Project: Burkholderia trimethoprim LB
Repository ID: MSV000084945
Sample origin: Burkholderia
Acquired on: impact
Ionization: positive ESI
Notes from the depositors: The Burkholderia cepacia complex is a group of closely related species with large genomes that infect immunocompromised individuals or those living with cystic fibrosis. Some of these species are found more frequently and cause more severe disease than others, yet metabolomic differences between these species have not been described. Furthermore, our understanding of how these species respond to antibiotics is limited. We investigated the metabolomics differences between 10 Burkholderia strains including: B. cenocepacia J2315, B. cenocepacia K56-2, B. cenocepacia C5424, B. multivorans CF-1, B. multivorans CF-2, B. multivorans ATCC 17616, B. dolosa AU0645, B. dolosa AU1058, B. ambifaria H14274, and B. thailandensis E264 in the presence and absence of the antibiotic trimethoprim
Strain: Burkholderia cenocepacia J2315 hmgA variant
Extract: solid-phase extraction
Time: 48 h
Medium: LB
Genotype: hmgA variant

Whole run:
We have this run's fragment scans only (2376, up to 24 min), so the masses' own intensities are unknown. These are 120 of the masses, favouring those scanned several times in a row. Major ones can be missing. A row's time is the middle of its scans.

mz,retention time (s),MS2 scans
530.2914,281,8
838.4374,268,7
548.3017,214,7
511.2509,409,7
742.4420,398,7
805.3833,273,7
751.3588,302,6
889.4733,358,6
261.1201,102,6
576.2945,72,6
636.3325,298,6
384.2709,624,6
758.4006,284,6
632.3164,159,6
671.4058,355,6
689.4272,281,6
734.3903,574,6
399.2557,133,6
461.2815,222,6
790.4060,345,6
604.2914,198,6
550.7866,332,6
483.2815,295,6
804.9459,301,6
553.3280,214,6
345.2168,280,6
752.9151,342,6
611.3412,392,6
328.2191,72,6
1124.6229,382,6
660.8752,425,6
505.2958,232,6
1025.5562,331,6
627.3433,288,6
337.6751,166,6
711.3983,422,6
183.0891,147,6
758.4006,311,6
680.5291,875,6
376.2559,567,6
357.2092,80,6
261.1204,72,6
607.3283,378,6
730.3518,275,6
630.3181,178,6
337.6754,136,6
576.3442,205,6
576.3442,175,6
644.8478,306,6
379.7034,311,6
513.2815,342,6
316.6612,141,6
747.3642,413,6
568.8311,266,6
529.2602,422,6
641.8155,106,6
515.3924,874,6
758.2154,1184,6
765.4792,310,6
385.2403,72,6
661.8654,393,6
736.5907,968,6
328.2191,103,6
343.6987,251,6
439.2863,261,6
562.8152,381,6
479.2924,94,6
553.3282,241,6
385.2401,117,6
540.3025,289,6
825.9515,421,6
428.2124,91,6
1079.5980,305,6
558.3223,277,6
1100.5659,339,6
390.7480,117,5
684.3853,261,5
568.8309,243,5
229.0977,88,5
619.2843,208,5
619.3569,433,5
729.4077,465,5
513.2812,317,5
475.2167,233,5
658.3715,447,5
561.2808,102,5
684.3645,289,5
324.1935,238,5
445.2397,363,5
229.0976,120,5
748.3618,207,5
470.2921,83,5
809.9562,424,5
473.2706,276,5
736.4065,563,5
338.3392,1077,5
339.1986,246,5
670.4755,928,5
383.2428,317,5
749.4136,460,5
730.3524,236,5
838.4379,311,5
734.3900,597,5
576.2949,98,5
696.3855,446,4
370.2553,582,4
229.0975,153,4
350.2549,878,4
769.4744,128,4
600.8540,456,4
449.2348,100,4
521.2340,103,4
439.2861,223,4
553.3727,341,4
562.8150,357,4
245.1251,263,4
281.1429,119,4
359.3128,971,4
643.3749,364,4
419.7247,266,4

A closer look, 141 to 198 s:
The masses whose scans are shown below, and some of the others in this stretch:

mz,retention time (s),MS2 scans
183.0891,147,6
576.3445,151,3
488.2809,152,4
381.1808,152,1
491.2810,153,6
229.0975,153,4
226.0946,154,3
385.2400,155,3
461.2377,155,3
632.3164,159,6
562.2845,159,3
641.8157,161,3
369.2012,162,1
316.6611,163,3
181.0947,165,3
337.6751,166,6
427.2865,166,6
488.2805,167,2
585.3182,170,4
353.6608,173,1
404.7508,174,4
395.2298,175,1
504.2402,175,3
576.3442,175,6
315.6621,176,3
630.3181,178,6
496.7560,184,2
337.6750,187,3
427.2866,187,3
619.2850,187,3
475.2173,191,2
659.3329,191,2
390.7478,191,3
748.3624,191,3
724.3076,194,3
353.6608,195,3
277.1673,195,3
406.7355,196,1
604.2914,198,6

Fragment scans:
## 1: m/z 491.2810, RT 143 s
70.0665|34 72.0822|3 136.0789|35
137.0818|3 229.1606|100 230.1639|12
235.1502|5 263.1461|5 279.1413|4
The ion is C25H39N4O6+. A better scan would help confirm this.

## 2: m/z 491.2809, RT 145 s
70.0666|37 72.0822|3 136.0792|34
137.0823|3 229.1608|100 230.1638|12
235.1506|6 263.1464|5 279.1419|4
The ion is C25H39N4O6+. A better scan would help confirm this.

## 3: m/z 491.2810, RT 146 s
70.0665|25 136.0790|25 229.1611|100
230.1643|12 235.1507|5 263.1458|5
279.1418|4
The ion is C25H39N4O6+. A better scan would help confirm this. Much of the strong signal is not assigned to this ion.

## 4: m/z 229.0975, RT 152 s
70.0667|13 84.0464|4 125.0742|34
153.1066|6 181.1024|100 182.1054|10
Best ion formula, uncertain: C13H13N2O2+. This spectrum alone may not be enough to confirm it. Much of the strong signal is not assigned to this ion.

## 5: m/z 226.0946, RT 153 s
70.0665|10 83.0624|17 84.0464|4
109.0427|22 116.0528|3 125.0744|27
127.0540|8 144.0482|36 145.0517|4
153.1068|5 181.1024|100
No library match. No confident formula. Low-mass fragments fit 127.0540 C10H7+, 70.0665 C4H8N+.

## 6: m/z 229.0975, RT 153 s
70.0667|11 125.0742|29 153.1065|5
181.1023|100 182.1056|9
Best ion formula, uncertain: C13H13N2O2+. This spectrum alone may not be enough to confirm it. Much of the strong signal is not assigned to this ion.

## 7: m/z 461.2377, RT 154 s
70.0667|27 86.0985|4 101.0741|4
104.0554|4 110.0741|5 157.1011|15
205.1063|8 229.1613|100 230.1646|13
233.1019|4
Best ion formula, uncertain: C21H34N4NaO6+. Another ion of the same compound would help confirm this. Estimated probability 0.70.
Peak formulas, by exact mass:
157.1011 C12H13+

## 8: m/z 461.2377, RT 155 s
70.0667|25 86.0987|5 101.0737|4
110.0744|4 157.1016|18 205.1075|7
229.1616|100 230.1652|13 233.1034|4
Best ion formula, uncertain: C21H34N4NaO6+. Another ion of the same compound would help confirm this. Estimated probability 0.78.
Peak formulas, by exact mass:
157.1016 C12H13+

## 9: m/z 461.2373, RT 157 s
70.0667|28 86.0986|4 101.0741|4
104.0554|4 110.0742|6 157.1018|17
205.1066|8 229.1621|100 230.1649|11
Best ion formula, uncertain: C21H34N4NaO6+. Another ion of the same compound would help confirm this. Estimated probability 0.82.
Peak formulas, by exact mass:
157.1018 C12H13+

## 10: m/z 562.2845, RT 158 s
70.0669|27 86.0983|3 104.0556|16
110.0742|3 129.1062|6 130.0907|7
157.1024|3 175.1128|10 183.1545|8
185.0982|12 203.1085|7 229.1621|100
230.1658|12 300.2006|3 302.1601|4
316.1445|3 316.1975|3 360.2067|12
Best ion formula, uncertain: C24H44N5O8S+. A better scan would help confirm this. Estimated probability 0.71.
Peak formulas, by exact mass:
175.1128 C12H15O+
185.0982 C10H17OS+

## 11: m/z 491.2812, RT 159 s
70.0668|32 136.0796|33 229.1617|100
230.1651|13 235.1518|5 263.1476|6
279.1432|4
The ion is C25H39N4O6+. A better scan would help confirm this. Much of the strong signal is not assigned to this ion.

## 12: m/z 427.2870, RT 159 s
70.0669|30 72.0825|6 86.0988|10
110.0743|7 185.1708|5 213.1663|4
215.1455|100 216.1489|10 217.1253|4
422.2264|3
Best ion formula, uncertain: C21H39N4O5+. A better scan would help confirm this. Much of the strong signal is not assigned to this ion.

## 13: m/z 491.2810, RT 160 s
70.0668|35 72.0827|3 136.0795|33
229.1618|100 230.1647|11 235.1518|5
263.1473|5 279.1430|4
The ion is C25H39N4O6+. A better scan would help confirm this. Much of the strong signal is not assigned to this ion.

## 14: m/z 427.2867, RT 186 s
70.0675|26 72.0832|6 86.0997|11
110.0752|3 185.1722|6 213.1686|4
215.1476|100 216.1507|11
Best ion formula, uncertain: C21H39N4O5+. A better scan would help confirm this. Much of the strong signal is not assigned to this ion.

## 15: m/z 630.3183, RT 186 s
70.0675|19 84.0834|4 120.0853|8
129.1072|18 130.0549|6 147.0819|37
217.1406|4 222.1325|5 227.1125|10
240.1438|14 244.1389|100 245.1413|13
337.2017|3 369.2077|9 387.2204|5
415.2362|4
C30H44N7O8+; most likely C30H43N7O8 as [M+H]+. No structure assigned. A better scan would help confirm this. Estimated probability 0.72.
Peak formulas, by exact mass:
244.1389 C9H18N5O3+
Possible structures for C30H43N7O8 [M+H]+ (probability):
NCCCCC(NC(=O)C1CCC(=O)N1)C(=O)NC(Cc1ccccc1)C(=O)N1CCCC1C(=O)NC(CCC(N)=O)C(=O)O (in silico) (16%)
none of these (84%)

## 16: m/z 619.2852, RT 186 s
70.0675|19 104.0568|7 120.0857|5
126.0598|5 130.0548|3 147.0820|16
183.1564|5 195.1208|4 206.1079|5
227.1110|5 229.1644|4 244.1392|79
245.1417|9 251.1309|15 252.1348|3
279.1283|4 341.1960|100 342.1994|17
C29H43N6O7S+; most likely C29H42N6O7S as [M+H]+. No structure assigned. A better scan would help confirm this. Estimated probability 0.86.
Peak formulas, by exact mass:
244.1392 C9H18N5O3+
Possible structures for C29H42N6O7S [M+H]+ (probability):
CSCCC(N)C(=O)NC(Cc1ccccc1)C(=O)N1CCCC1C(=O)N1CCCC1C(=O)NC(CCC(N)=O)C(=O)O (in silico) (17%)
none of these (83%)

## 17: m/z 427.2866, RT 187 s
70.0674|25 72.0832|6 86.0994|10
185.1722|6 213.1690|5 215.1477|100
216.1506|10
Best ion formula, uncertain: C21H39N4O5+. A better scan would help confirm this. Much of the strong signal is not assigned to this ion.

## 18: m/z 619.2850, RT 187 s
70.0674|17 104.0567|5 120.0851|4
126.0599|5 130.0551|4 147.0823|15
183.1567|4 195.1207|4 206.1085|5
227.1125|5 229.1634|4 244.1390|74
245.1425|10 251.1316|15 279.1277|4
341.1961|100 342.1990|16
C29H43N6O7S+; most likely C29H42N6O7S as [M+H]+. No structure assigned. Estimated probability 0.85. Class: Polypeptides. A better scan would help confirm this.
Peak formulas, by exact mass:
120.0851 C5H14NS+
244.1390 C9H18N5O3+
Possible structures for C29H42N6O7S [M+H]+ (probability):
CSCCC(N)C(=O)NC(Cc1ccccc1)C(=O)N1CCCC1C(=O)N1CCCC1C(=O)NC(CCC(N)=O)C(=O)O (in silico) (17%)
none of these (83%)

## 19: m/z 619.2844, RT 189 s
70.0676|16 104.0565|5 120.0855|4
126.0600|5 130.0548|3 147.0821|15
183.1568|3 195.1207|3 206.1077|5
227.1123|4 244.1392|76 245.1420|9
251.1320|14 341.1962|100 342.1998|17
C29H43N6O7S+; most likely C29H42N6O7S as [M+H]+. No structure assigned. A better scan would help confirm this. Estimated probability 0.77.
Peak formulas, by exact mass:
206.1077 C6H16N5OS+
244.1392 C9H18N5O3+
Possible structures for C29H42N6O7S [M+H]+ (probability):
CSCCC(N)C(=O)NC(Cc1ccccc1)C(=O)N1CCCC1C(=O)N1CCCC1C(=O)NC(CCC(N)=O)C(=O)O (in silico) (15%)
none of these (85%)

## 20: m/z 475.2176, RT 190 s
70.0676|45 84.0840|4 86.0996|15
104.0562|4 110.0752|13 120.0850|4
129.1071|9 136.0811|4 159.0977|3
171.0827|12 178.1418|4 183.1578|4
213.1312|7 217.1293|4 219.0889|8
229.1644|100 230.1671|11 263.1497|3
C20H35N4O7S+; most likely C20H34N4O7S as [M+H]+. No structure assigned. A better scan would help confirm this. Estimated probability 0.78.
Peak formulas, by exact mass:
120.0850 C5H14NS+
171.0827 C9H15OS+
213.1312 C12H21OS+
217.1293 C8H17N4O3+

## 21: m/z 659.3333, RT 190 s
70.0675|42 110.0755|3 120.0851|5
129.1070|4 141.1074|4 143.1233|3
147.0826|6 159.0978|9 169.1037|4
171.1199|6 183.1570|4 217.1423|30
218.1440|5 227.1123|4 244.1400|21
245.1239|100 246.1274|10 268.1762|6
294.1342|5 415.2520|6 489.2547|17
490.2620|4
Best ion formula, uncertain: C32H47N6O9+. A better scan would help confirm this. Estimated probability 0.70.
Peak formulas, by exact mass:
244.1400 C9H18N5O3+
245.1239 C9H17N4O4+
Possible structures for C32H46N6O9 [M+H]+ (probability):
CC(NC(=O)C(N)C(C)C)C(=O)N1CCCC1C(=O)NC(Cc1ccccc1)C(=O)N1CCCC1C(=O)NC(CCC(=O)O)C(=O)O (25%)
none of these (75%)

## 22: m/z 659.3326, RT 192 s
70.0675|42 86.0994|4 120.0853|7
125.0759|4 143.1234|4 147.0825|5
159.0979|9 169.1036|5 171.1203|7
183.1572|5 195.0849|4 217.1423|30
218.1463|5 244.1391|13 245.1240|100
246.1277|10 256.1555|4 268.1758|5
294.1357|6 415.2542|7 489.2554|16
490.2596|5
[M+H]+ of C32H46N6O9; a weak lead is CC(NC(=O)C(N)C(C)C)C(=O)N1CCCC1C(=O)NC(Cc1ccccc1)C(=O)N1CCCC1C(=O)NC(CCC(=O)O)C(=O)O or something close to it. A better scan would help confirm this. Estimated probability 0.59.
Peak formulas, by exact mass:
244.1391 C9H18N5O3+
245.1240 C9H17N4O4+

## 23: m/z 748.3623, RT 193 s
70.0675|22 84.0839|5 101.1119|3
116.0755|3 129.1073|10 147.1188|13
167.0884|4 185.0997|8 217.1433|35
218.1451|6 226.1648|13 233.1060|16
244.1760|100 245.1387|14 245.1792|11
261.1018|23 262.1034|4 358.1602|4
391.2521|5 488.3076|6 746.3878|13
Best ion formula, uncertain: C35H54N7O9S+. A better scan would help confirm this. Estimated probability 0.60.
Peak formulas, by exact mass:
147.1188 C8H19S+
226.1648 C10H20N5O+
244.1760 C10H22N5O2+
Possible structures for C35H53N7O9S [M+H]+ (probability):
CSCCC(NC(=O)C(N)CCC(=O)O)C(=O)N1CCCC1C(=O)NC(Cc1ccccc1)C(=O)N1CCCC1C(=O)NC(CCCCN)C(=O)O (40%)
none of these (60%)

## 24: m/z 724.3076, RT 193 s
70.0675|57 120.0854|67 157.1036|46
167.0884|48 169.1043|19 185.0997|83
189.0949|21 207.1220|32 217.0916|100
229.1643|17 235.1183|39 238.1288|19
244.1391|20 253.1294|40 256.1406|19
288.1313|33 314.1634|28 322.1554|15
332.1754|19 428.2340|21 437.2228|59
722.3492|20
C31H46N7O13+; most likely C31H45N7O13 as [M+H]+. No structure assigned. A better scan would help confirm this. Estimated probability 0.71.
Peak formulas, by exact mass:
244.1391 C9H18N5O3+
322.1554 C19H20N3O2+
428.2340 C15H34N5O9+
Possible structures for C31H45N7O13 [M+H]+ (probability):
CC(NC(=O)C(CC(=O)O)NC(=O)C(N)C(C)O)C(=O)N1CCCC1C(=O)NC(CO)C(=O)NC(Cc1ccccc1)C(=O)NC(CO)C(=O)O (in silico) (15%)
none of these (85%)

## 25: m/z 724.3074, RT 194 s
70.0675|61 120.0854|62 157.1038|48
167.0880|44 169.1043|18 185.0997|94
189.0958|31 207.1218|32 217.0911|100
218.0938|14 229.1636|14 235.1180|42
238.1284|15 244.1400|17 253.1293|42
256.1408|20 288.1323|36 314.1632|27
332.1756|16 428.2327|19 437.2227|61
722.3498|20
Best ion formula, uncertain: C31H46N7O13+. A better scan would help confirm this. Estimated probability 0.66.
Peak formulas, by exact mass:
207.1218 C9H19O5+
244.1400 C9H18N5O3+
428.2327 C15H34N5O9+

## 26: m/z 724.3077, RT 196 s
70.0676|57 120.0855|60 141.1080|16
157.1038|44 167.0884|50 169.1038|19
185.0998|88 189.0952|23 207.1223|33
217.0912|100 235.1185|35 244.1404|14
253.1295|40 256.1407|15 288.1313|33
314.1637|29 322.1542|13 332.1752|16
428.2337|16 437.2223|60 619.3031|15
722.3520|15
Best ion formula, uncertain: C31H46N7O13+. A better scan would help confirm this. Estimated probability 0.68.
Peak formulas, by exact mass:
244.1404 C9H18N5O3+
322.1542 C19H20N3O2+
428.2337 C15H34N5O9+
619.3031 C29H43N6O9+

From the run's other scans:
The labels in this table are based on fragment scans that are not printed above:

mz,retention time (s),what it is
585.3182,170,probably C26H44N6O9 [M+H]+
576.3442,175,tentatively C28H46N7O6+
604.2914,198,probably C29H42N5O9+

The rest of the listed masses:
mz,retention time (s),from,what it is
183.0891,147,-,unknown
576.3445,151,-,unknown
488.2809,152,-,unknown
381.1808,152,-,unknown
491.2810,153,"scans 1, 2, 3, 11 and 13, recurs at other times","probably C25H39N4O6+ (perhaps background, or a peak's tail)"
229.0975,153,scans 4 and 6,tentatively C13H13N2O2+ (the spectrum may be mixed)
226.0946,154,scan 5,unknown
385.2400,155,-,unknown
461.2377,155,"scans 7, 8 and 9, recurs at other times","tentatively C21H34N4NaO6+ (perhaps background, or a peak's tail)"
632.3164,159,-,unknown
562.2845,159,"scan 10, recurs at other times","tentatively C24H44N5O8S+ (perhaps background, or a peak's tail)"
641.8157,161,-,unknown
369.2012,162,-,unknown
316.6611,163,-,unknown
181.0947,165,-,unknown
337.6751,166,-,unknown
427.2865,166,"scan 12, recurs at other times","tentatively C21H39N4O5+ (the spectrum may be mixed) (perhaps background, or a peak's tail)"
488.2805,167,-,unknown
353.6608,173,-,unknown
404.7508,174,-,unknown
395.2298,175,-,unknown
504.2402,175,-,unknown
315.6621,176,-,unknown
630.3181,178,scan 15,probably C30H43N7O8 [M+H]+
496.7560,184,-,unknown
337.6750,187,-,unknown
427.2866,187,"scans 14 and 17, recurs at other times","tentatively C21H39N4O5+ (the spectrum may be mixed) (perhaps background, or a peak's tail)"
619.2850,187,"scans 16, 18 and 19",probably C29H42N6O7S [M+H]+
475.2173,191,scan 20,probably C20H34N4O7S [M+H]+
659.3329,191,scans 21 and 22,"tentatively CC(NC(=O)C(N)C(C)C)C(=O)N1CCCC1C(=O)NC(Cc1ccccc1)C(=O)N1CCCC1C(=O)NC(CCC(=O)O)C(=O)O or an isomer, C32H46N6O9 [M+H]+"
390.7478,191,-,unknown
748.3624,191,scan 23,tentatively C35H54N7O9S+
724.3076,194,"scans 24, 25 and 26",probably C31H45N7O13 [M+H]+
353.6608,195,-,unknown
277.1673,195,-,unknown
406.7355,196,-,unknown